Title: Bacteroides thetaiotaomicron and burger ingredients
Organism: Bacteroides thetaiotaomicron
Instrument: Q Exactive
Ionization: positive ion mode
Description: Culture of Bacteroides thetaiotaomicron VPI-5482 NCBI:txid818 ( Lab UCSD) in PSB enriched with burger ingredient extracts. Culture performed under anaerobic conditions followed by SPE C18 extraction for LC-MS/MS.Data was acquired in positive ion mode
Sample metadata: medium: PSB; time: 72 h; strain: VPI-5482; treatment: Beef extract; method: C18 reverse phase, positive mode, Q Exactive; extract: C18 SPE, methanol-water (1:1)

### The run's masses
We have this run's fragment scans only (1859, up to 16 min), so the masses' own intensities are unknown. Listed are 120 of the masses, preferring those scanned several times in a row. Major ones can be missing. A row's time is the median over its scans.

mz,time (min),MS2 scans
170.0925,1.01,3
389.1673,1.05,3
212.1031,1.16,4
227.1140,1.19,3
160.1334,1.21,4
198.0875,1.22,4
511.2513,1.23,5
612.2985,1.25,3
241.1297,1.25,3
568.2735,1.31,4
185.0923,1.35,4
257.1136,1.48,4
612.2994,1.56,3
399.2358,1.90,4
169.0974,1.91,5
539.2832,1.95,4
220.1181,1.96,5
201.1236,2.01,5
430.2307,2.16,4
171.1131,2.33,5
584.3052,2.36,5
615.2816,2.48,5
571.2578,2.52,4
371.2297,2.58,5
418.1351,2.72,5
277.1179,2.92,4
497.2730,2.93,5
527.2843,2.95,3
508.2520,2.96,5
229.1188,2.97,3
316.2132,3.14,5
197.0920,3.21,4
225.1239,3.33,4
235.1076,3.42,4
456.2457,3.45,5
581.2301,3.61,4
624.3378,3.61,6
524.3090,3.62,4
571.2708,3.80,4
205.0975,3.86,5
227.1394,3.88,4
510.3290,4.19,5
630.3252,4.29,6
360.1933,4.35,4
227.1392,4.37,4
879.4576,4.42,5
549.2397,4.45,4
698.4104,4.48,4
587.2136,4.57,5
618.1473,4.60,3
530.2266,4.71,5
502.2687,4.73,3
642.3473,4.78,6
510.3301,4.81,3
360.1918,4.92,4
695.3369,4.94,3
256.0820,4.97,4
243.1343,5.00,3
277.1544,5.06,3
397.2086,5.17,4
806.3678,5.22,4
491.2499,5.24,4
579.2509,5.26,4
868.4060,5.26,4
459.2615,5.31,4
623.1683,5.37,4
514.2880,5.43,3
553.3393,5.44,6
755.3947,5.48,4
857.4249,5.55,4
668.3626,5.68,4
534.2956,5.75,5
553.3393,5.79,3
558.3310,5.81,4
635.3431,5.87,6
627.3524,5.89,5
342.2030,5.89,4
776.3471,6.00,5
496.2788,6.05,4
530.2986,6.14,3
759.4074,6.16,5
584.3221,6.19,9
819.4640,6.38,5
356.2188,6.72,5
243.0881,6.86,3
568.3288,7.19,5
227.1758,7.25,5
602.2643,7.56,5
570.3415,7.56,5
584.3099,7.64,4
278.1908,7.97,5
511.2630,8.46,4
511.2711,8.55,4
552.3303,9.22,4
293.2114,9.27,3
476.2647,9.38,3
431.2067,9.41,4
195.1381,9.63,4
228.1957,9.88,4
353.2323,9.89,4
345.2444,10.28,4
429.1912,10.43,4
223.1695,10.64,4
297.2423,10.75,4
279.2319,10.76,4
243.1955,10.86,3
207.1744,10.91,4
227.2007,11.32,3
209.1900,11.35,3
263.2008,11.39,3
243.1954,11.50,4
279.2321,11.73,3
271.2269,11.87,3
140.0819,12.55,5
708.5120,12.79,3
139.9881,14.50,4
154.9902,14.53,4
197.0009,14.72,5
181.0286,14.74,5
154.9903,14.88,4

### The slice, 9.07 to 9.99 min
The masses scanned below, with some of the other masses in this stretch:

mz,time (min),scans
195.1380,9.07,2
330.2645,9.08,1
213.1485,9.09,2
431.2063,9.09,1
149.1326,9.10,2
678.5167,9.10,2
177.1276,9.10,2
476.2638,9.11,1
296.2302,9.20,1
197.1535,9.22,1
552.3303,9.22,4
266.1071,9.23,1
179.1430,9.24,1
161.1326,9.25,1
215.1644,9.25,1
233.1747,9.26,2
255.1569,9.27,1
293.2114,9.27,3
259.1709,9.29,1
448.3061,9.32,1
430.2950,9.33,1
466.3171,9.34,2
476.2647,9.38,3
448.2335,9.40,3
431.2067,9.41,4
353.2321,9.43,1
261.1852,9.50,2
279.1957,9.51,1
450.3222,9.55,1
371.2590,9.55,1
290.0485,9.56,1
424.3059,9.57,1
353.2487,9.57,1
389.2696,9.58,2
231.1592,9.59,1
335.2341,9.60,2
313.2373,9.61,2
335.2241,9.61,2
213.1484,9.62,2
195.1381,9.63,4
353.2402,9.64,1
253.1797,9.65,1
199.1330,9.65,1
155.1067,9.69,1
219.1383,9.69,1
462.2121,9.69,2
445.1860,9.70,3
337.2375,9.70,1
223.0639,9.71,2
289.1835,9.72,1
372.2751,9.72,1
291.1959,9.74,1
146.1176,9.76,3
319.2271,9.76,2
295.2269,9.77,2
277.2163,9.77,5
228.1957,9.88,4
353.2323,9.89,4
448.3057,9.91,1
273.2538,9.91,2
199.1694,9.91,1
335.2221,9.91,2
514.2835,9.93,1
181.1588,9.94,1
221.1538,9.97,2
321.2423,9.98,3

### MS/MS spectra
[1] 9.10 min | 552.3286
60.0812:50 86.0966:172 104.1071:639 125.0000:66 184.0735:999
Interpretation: A weak lead: LPC 18:2;O2, C26H50NO9P, [M+H]+. Estimated probability 0.91.
Peak assignments:
60.0812: C3H10N+
86.0966: C5H12N+
104.1071: C5H14NO+
125.0000: C2H6O4P+
184.0735: C5H15NO4P+

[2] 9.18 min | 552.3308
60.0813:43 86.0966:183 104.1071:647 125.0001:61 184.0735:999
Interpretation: A weak lead: LPC 18:2;O2, C26H50NO9P, [M+H]+. Estimated probability 0.91.
Peak assignments:
60.0813: C3H10N+
86.0966: C5H12N+
104.1071: C5H14NO+
125.0001: C2H6O4P+
184.0735: C5H15NO4P+

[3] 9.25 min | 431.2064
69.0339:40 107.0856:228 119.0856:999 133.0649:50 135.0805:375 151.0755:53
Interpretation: Tentative composition C24H31O7+. Estimated probability 0.63.
Peak assignments:
69.0339: C4H5O+
107.0856: C8H11+
119.0856: C9H11+
133.0649: C9H9O+
135.0805: C9H11O+
151.0755: C9H11O2+

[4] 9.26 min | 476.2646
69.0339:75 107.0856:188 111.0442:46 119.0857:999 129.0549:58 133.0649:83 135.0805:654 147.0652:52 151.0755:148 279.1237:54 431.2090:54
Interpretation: Tentative composition C26H38NO7+. Estimated probability 0.61.
Peak assignments:
69.0339: C4H5O+
107.0856: C8H11+
111.0442: C6H7O2+
119.0857: C9H11+
129.0549: C6H9O3+
133.0649: C9H9O+
135.0805: C9H11O+
147.0652: C6H11O4+
151.0755: C9H11O2+
279.1237: C15H19O5+ (loss of C11H19NO2)
431.2090: C24H31O7+ (loss of C2H7N)

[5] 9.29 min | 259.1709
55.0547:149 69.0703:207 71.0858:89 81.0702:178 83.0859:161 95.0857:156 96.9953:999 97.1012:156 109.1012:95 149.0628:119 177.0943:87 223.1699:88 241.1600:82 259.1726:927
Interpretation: Fragments with one fitting formula: 109.1012 C8H13+, 97.1012 C7H13+, 95.0857 C7H11+, 83.0859 C6H11+, 81.0702 C6H9+, 71.0858 C5H11+, 69.0703 C5H9+, 55.0547 C4H7+. No formula scored well. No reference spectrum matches.

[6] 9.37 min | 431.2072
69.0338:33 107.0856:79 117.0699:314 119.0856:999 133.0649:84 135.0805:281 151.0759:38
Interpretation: Tentative composition C24H31O7+. Estimated probability 0.63.
Peak assignments:
107.0856: C8H11+
117.0699: C9H9+
119.0856: C9H11+
133.0649: C9H9O+
135.0805: C9H11O+

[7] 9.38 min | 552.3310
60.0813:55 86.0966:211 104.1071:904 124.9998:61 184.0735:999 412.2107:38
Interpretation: A weak lead: LPC 18:2;O2, C26H50NO9P, [M+H]+. Estimated probability 0.91.
Peak assignments:
60.0813: C3H10N+
86.0966: C5H12N+
104.1071: C5H14NO+
124.9998: C2H6O4P+
184.0735: C5H15NO4P+

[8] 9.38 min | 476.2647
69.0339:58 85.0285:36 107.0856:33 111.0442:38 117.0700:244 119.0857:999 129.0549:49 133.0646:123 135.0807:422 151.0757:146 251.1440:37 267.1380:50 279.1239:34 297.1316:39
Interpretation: Tentative composition C26H38NO7+. Estimated probability 0.61.
Peak assignments:
69.0339: C4H5O+
117.0700: C9H9+
119.0857: C9H11+
129.0549: C6H9O3+
133.0646: C9H9O+
135.0807: C9H11O+
151.0757: C9H11O2+
267.1380: C18H19O2+

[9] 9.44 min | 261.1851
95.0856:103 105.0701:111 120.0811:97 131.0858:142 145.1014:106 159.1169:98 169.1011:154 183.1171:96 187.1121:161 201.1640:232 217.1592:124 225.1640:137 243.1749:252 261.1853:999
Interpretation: Mass differences fit H2O to 243.1749, 2 H2O to 225.1640, C2H4O2 to 201.1640. Fragments with one fitting formula: 159.1169 C12H15+, 145.1014 C11H13+, 131.0858 C10H11+, 105.0701 C8H9+, 95.0856 C7H11+. No formula scored well. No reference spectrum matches.

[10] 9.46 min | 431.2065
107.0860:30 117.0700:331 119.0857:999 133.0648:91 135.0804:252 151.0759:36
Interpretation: Tentative composition C24H31O7+. Estimated probability 0.63.
Peak assignments:
117.0700: C9H9+
119.0857: C9H11+
133.0648: C9H9O+
135.0804: C9H11O+

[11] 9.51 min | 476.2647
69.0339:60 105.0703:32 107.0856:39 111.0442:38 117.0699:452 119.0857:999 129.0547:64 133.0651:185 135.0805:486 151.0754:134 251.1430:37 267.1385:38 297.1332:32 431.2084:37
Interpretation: Tentative formulas, best first: C26H38NO7+, score 0.81. Assuming C26H38NO7+: peaks explained: 151.0754 C9H11O2+, 135.0805 C9H11O+, 133.0651 C9H9O+, 129.0547 C6H9O3+, 119.0857 C9H11+, 117.0699 C9H9+, 69.0339 C4H5O+. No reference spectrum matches.

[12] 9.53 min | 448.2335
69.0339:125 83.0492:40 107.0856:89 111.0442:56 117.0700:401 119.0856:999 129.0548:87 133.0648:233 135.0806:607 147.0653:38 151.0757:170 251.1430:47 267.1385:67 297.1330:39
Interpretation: Ion C24H34NO7+, likely [M+NH4]+ of C24H30O7; structure open. Estimated probability 0.76.
Peak assignments:
69.0339: C4H5O+
83.0492: C5H7O+
107.0856: C8H11+
111.0442: C6H7O2+
117.0700: C9H9+
119.0856: C9H11+
129.0548: C6H9O3+
133.0648: C9H9O+
135.0806: C9H11O+
151.0757: C9H11O2+
251.1430: C18H19O+ (loss of C6H15NO6)
267.1385: C18H19O2+ (loss of C6H15NO5)

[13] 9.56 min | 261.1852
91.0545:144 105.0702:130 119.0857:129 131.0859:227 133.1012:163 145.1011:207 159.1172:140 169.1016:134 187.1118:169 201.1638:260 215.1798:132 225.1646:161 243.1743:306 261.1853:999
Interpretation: Mass differences fit H2O to 243.1743, 2 H2O to 225.1646, CH2O2 to 215.1798, C2H4O2 to 201.1638. Fragments with one fitting formula: 159.1172 C12H15+, 145.1011 C11H13+, 133.1012 C10H13+, 131.0859 C10H11+, 119.0857 C9H11+, 105.0702 C8H9+, 91.0545 C7H7+. No formula scored well. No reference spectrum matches.

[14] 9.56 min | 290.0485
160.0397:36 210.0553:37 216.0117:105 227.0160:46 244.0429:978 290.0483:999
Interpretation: Ion C14H12NO4S+, likely [M+H]+ of C14H11NO4S; structure open. Estimated probability 0.87.
Peak assignments:
216.0117: C11H6NO2S+ (loss of C3H6O2)
227.0160: C13H7O2S+ (loss of CH5NO2)
244.0429: C13H10NO2S+ (loss of CH2O2)
290.0483: C14H12NO4S+ precursor

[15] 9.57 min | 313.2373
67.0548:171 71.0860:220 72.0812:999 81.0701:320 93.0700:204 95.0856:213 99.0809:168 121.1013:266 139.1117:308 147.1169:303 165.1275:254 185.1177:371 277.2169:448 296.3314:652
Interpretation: Ion formula C18H33O4+; adduct and structure open. Estimated probability 1.00.
Peak assignments:
67.0548: C5H7+
71.0860: C5H11+
81.0701: C6H9+
93.0700: C7H9+
95.0856: C7H11+
99.0809: C6H11O+
121.1013: C9H13+ (loss of C9H20O4)
139.1117: C9H15O+ (loss of C9H18O3)
147.1169: C11H15+
165.1275: C11H17O+ (loss of C7H16O3)
185.1177: C10H17O3+ (loss of C8H16O)
277.2169: C18H29O2+ (loss of 2 H2O)

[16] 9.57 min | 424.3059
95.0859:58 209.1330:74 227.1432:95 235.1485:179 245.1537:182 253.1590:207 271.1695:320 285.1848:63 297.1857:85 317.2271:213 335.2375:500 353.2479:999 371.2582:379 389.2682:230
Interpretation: Tentatively 7-Ketodeoxycholic acid, CC(CCC(=O)O)C1CCC2C3C(=O)CC4CC(O)CCC4(C)C3CC(O)C12C (C24H38O5, [M+NH4]+). Estimated probability 0.66. Likely class: Steroids and steroid derivatives.
Possible structures for C24H38O5 [M+NH4]+ (probability):
7-Ketodeoxycholic acid, CC(CCC(=O)O)C1CCC2C3C(=O)CC4CC(O)CCC4(C)C3CC(O)C12C: 0.66
not listed: 0.34
Peak assignments:
95.0859: C7H11+
209.1330: C16H17+
227.1432: C16H19O+
335.2375: C24H31O+
353.2479: C24H33O2+
371.2582: C24H35O3+ (loss of 2 H2O + NH3)
389.2682: C24H37O4+ (loss of H2O + NH3)

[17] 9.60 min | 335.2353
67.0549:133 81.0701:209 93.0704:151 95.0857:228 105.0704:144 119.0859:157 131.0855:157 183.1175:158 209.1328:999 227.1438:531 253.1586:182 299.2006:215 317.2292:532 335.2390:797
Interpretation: Tentative composition C24H31O+. This ion alone may not settle the call. Estimated probability 0.67.
Peak assignments:
67.0549: C5H7+
81.0701: C6H9+
93.0704: C7H9+
95.0857: C7H11+
105.0704: C8H9+
119.0859: C9H11+
131.0855: C10H11+
183.1175: C14H15+ (loss of C10H16O)
209.1328: C16H17+ (loss of C8H14O)
227.1438: C16H19O+ (loss of C8H12)
253.1586: C18H21O+ (loss of C6H10)
335.2390: C24H31O+ precursor

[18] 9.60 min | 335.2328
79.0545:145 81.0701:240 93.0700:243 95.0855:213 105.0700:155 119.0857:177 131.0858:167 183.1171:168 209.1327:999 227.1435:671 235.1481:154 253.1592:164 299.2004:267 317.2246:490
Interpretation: Fragments with one fitting formula: 131.0858 C10H11+, 119.0857 C9H11+, 105.0700 C8H9+, 95.0855 C7H11+, 93.0700 C7H9+, 81.0701 C6H9+, 79.0545 C6H7+. No formula scored well. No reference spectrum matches.

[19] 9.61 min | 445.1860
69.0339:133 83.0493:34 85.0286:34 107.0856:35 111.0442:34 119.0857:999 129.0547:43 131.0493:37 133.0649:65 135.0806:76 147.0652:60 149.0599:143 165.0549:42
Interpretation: Ion C24H29O8+, likely [M+H]+ of C24H28O8; structure open. Estimated probability 0.75.
Peak assignments:
69.0339: C4H5O+
119.0857: C9H11+
129.0547: C6H9O3+
133.0649: C9H9O+
135.0806: C9H11O+
147.0652: C6H11O4+
149.0599: C9H9O2+
165.0549: C9H9O3+

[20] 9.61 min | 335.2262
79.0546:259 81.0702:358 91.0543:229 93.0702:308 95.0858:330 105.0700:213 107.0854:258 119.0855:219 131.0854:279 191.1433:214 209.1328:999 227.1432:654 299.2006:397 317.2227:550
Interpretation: Fragments with one fitting formula: 131.0854 C10H11+, 119.0855 C9H11+, 107.0854 C8H11+, 105.0700 C8H9+, 95.0858 C7H11+, 93.0702 C7H9+, 91.0543 C7H7+, 81.0702 C6H9+, 79.0546 C6H7+. No formula scored well. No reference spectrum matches.

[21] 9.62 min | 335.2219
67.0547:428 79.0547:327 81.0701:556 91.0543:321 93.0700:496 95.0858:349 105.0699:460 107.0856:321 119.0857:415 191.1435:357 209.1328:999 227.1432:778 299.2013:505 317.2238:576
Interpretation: Ion formula C20H31O4+; adduct and structure open. Estimated probability 1.00.
Peak assignments:
67.0547: C5H7+
79.0547: C6H7+
81.0701: C6H9+
91.0543: C7H7+
93.0700: C7H9+
95.0858: C7H11+
105.0699: C8H9+
107.0856: C8H11+
119.0857: C9H11+
191.1435: C13H19O+ (loss of C7H12O3)
299.2013: C20H27O2+ (loss of 2 H2O)

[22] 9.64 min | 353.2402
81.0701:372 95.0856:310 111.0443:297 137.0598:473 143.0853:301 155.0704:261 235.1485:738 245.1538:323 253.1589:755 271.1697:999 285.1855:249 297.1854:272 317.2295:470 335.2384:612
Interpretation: Fragments with one fitting formula: 143.0853 C11H11+, 111.0443 C6H7O2+, 95.0856 C7H11+, 81.0701 C6H9+. No formula scored well. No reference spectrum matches.

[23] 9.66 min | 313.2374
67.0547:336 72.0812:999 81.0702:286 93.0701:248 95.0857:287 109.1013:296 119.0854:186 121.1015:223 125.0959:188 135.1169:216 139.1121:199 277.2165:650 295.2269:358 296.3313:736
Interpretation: Ion formula C18H33O4+; adduct and structure open. Estimated probability 1.00.
Peak assignments:
67.0547: C5H7+
81.0702: C6H9+
93.0701: C7H9+
95.0857: C7H11+
109.1013: C8H13+
119.0854: C9H11+
121.1015: C9H13+ (loss of C9H20O4)
125.0959: C8H13O+ (loss of C10H20O3)
135.1169: C10H15+ (loss of C8H18O4)
139.1121: C9H15O+ (loss of C9H18O3)
277.2165: C18H29O2+ (loss of 2 H2O)
295.2269: C18H31O3+ (loss of H2O)

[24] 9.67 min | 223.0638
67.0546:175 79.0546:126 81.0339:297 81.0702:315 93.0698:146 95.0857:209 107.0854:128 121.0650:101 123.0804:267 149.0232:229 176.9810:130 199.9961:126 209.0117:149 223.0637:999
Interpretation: Fragments with one fitting formula: 121.0650 C8H9O+, 107.0854 C8H11+, 95.0857 C7H11+, 93.0698 C7H9+, 81.0702 C6H9+, 81.0339 C5H5O+, 79.0546 C6H7+, 67.0546 C5H7+. No formula scored well. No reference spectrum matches.

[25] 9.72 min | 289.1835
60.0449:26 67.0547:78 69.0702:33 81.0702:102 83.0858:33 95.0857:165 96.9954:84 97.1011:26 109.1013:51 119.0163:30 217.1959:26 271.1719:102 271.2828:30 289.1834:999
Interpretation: Mass differences fit H2O to 271.1719. Fragments with one fitting formula: 109.1013 C8H13+, 97.1011 C7H13+, 95.0857 C7H11+, 83.0858 C6H11+, 81.0702 C6H9+, 69.0702 C5H9+, 67.0547 C5H7+, 60.0449 C2H6NO+. No formula scored well. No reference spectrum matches.

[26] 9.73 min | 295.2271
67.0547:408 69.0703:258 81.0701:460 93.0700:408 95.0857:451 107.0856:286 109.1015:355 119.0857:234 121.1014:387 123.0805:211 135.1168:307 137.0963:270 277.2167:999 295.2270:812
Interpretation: Ion formula C18H31O3+; adduct and structure open. Estimated probability 1.00.
Peak assignments:
67.0547: C5H7+
69.0703: C5H9+
81.0701: C6H9+
93.0700: C7H9+
95.0857: C7H11+
107.0856: C8H11+ (loss of C10H20O3)
109.1015: C8H13+ (loss of C10H18O3)
119.0857: C9H11+ (loss of C9H20O3)
121.1014: C9H13+ (loss of C9H18O3)
123.0805: C8H11O+ (loss of C10H20O2)
135.1168: C10H15+ (loss of C8H16O3)
137.0963: C9H13O+ (loss of C9H18O2)
277.2167: C18H29O2+ (loss of H2O)
295.2270: C18H31O3+ precursor

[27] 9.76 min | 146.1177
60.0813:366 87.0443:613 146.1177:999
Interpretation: Ion formula C7H16NO2+; adduct and structure open. Estimated probability 1.00.
Peak assignments:
60.0813: C3H10N+ (loss of C4H6O2)
87.0443: C4H7O2+ (loss of C3H9N)
146.1177: C7H16NO2+ precursor

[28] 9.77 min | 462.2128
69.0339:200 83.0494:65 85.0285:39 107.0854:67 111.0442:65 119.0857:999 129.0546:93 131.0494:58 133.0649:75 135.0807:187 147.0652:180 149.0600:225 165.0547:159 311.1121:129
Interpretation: Comes out with scan 19, and the two masses fit one molecule, C24H28O8, as [M+H]+ there and [M+NH4]+ here. That would make the ion C24H32NO8+.
Peak assignments:
69.0339: C4H5O+
83.0494: C5H7O+
107.0854: C8H11+
111.0442: C6H7O2+
119.0857: C9H11+
129.0546: C6H9O3+
131.0494: C9H7O+
133.0649: C9H9O+
135.0807: C9H11O+
147.0652: C6H11O4+
149.0600: C9H9O2+
165.0547: C9H9O3+
311.1121: C15H19O7+ (loss of C9H13NO)

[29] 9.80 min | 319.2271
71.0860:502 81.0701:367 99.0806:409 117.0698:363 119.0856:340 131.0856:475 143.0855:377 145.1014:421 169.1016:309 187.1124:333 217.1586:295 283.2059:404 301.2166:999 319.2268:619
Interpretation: Ion formula C20H31O3+; adduct and structure open. Estimated probability 1.00.
Peak assignments:
71.0860: C5H11+
81.0701: C6H9+
99.0806: C6H11O+
117.0698: C9H9+
119.0856: C9H11+
131.0856: C10H11+ (loss of C10H20O3)
143.0855: C11H11+ (loss of C9H20O3)
145.1014: C11H13+ (loss of C9H18O3)
169.1016: C13H13+
187.1124: C13H15O+ (loss of C7H16O2)
217.1586: C15H21O+ (loss of C5H10O2)
283.2059: C20H27O+ (loss of 2 H2O)
301.2166: C20H29O2+ (loss of H2O)
319.2268: C20H31O3+ precursor

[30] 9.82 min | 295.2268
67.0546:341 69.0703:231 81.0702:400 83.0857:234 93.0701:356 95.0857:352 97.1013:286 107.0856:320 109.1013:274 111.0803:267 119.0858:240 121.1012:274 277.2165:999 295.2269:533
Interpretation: Ion formula C18H31O3+; adduct and structure open. Estimated probability 1.00.
Peak assignments:
67.0546: C5H7+
69.0703: C5H9+
81.0702: C6H9+
83.0857: C6H11+
93.0701: C7H9+
95.0857: C7H11+
97.1013: C7H13+ (loss of C11H18O3)
107.0856: C8H11+ (loss of C10H20O3)
109.1013: C8H13+ (loss of C10H18O3)
111.0803: C7H11O+ (loss of C11H20O2)
119.0858: C9H11+ (loss of C9H20O3)
121.1012: C9H13+ (loss of C9H18O3)
277.2165: C18H29O2+ (loss of H2O)
295.2269: C18H31O3+ precursor

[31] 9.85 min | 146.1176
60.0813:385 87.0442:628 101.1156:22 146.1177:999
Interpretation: Ion formula C7H16NO2+; adduct and structure open. Estimated probability 1.00.
Peak assignments:
60.0813: C3H10N+ (loss of C4H6O2)
87.0442: C4H7O2+ (loss of C3H9N)
146.1177: C7H16NO2+ precursor

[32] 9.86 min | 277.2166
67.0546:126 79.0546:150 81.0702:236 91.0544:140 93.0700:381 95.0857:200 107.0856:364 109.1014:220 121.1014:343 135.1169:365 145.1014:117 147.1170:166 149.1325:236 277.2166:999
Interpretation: Ion formula C18H29O2+; adduct and structure open. Estimated probability 1.00.
Peak assignments:
67.0546: C5H7+
79.0546: C6H7+ (loss of C12H22O2)
81.0702: C6H9+ (loss of C12H20O2)
91.0544: C7H7+ (loss of C11H22O2)
93.0700: C7H9+ (loss of C11H20O2)
95.0857: C7H11+ (loss of C11H18O2)
107.0856: C8H11+ (loss of C10H18O2)
109.1014: C8H13+ (loss of C10H16O2)
121.1014: C9H13+ (loss of C9H16O2)
135.1169: C10H15+ (loss of C8H14O2)
145.1014: C11H13+ (loss of C7H16O2)
147.1170: C11H15+ (loss of C7H14O2)
149.1325: C11H17+ (loss of C7H12O2)
277.2166: C18H29O2+ precursor

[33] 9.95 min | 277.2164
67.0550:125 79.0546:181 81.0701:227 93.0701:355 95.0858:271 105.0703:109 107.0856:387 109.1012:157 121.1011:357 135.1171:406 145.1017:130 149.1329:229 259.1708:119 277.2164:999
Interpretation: Ion formula C18H29O2+; adduct and structure open. Estimated probability 1.00.
Peak assignments:
67.0550: C5H7+
79.0546: C6H7+ (loss of C12H22O2)
81.0701: C6H9+ (loss of C12H20O2)
93.0701: C7H9+ (loss of C11H20O2)
95.0858: C7H11+ (loss of C11H18O2)
105.0703: C8H9+ (loss of C10H20O2)
107.0856: C8H11+ (loss of C10H18O2)
109.1012: C8H13+ (loss of C10H16O2)
121.1011: C9H13+ (loss of C9H16O2)
135.1171: C10H15+ (loss of C8H14O2)
145.1017: C11H13+ (loss of C7H16O2)
149.1329: C11H17+ (loss of C7H12O2)
277.2164: C18H29O2+ precursor

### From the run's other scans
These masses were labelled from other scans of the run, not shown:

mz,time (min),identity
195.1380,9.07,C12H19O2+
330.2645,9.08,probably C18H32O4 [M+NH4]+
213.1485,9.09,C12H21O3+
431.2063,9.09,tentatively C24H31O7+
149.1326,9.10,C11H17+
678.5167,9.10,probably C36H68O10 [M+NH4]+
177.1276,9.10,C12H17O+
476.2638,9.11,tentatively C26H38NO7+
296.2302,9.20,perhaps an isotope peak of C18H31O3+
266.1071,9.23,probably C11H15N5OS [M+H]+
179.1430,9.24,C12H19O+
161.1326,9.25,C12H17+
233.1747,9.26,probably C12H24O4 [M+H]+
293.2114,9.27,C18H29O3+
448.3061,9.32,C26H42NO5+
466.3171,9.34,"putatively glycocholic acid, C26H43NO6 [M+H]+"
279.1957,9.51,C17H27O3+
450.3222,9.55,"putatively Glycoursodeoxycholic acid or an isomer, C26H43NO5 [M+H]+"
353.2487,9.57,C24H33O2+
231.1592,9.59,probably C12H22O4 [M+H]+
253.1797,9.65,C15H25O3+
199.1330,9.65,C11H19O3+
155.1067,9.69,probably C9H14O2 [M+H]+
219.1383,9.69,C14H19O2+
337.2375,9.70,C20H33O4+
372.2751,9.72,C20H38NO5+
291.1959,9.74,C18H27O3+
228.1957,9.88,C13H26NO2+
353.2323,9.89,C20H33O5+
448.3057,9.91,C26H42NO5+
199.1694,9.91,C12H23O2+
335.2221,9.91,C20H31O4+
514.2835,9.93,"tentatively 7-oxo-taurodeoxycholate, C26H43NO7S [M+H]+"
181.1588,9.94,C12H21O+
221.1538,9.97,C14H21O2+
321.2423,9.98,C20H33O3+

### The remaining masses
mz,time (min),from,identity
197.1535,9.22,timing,probably [M+H-2H2O]+ of the molecule that gives 233.1747 (C12H24O4)
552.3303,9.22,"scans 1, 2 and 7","tentatively LPC 18:2;O2, C26H50NO9P [M+H]+"
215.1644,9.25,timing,probably [M+H-H2O]+ of the molecule that gives 233.1747 (C12H24O4)
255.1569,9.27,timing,probably [M+Na]+ of the molecule that gives 233.1747 (C12H24O4)
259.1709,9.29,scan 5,unassigned
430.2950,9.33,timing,probably [M+H-2H2O]+ of the molecule that gives 466.3171 (putatively glycocholic acid)
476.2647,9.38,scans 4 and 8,tentatively C26H38NO7+
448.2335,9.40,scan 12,probably C24H30O7 [M+NH4]+
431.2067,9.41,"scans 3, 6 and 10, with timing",probably [M+H]+ of the molecule that gives 448.2335 (C24H30O7)
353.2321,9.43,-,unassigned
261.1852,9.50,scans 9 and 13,unassigned
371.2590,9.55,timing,probably [M+H-2H2O]+ of the molecule that gives 424.3059 (tentatively 7-Ketodeoxycholic acid)
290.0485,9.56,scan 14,probably C14H11NO4S [M+H]+
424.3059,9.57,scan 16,"tentatively 7-Ketodeoxycholic acid, C24H38O5 [M+NH4]+"
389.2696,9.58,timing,probably [M+H-H2O]+ of the molecule that gives 424.3059 (tentatively 7-Ketodeoxycholic acid)
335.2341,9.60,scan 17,tentatively C24H31O+
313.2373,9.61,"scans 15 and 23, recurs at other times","C18H33O4+ (perhaps background, or a peak's tail)"
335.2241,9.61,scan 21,C20H31O4+
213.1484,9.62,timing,probably [M+H-H2O]+ of the molecule that gives 231.1592 (C12H22O4)
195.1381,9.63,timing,probably [M+H-2H2O]+ of the molecule that gives 231.1592 (C12H22O4)
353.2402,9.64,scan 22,unassigned
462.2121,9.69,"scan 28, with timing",probably [M+NH4]+ of the molecule that gives 445.1860 (C24H28O8)
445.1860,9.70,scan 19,probably C24H28O8 [M+H]+
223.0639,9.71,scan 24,unassigned
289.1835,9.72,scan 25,unassigned
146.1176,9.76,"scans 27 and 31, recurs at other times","C7H16NO2+ (perhaps background, or a peak's tail)"
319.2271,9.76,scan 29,C20H31O3+
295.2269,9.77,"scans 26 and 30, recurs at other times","C18H31O3+ (perhaps background, or a peak's tail)"
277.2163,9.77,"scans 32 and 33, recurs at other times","C18H29O2+ (perhaps background, or a peak's tail)"
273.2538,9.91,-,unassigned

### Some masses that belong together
- At 9.26 min, 4 masses probably come from one molecule, C12H24O4: 233.1747 [M+H]+, 255.1569 [M+Na]+, 215.1644 [M+H-H2O]+ and 197.1535 [M+H-2H2O]+.
- At 9.34 min, 2 masses probably come from one molecule, putatively glycocholic acid (C26H43NO6): 466.3171 [M+H]+ and 430.2950 [M+H-2H2O]+.
- At 9.40 min, 2 masses probably come from one molecule, C24H30O7: 448.2335 [M+NH4]+ and 431.2067 [M+H]+.
- At 9.57 min, 3 masses probably come from one molecule, tentatively 7-Ketodeoxycholic acid (C24H38O5): 424.3059 [M+NH4]+, 389.2696 [M+H-H2O]+ and 371.2590 [M+H-2H2O]+.
- At 9.59 min, 3 masses probably come from one molecule, C12H22O4: 231.1592 [M+H]+, 213.1484 [M+H-H2O]+ and 195.1381 [M+H-2H2O]+.
- At 9.70 min, 2 masses probably come from one molecule, C24H28O8: 445.1860 [M+H]+ and 462.2121 [M+NH4]+.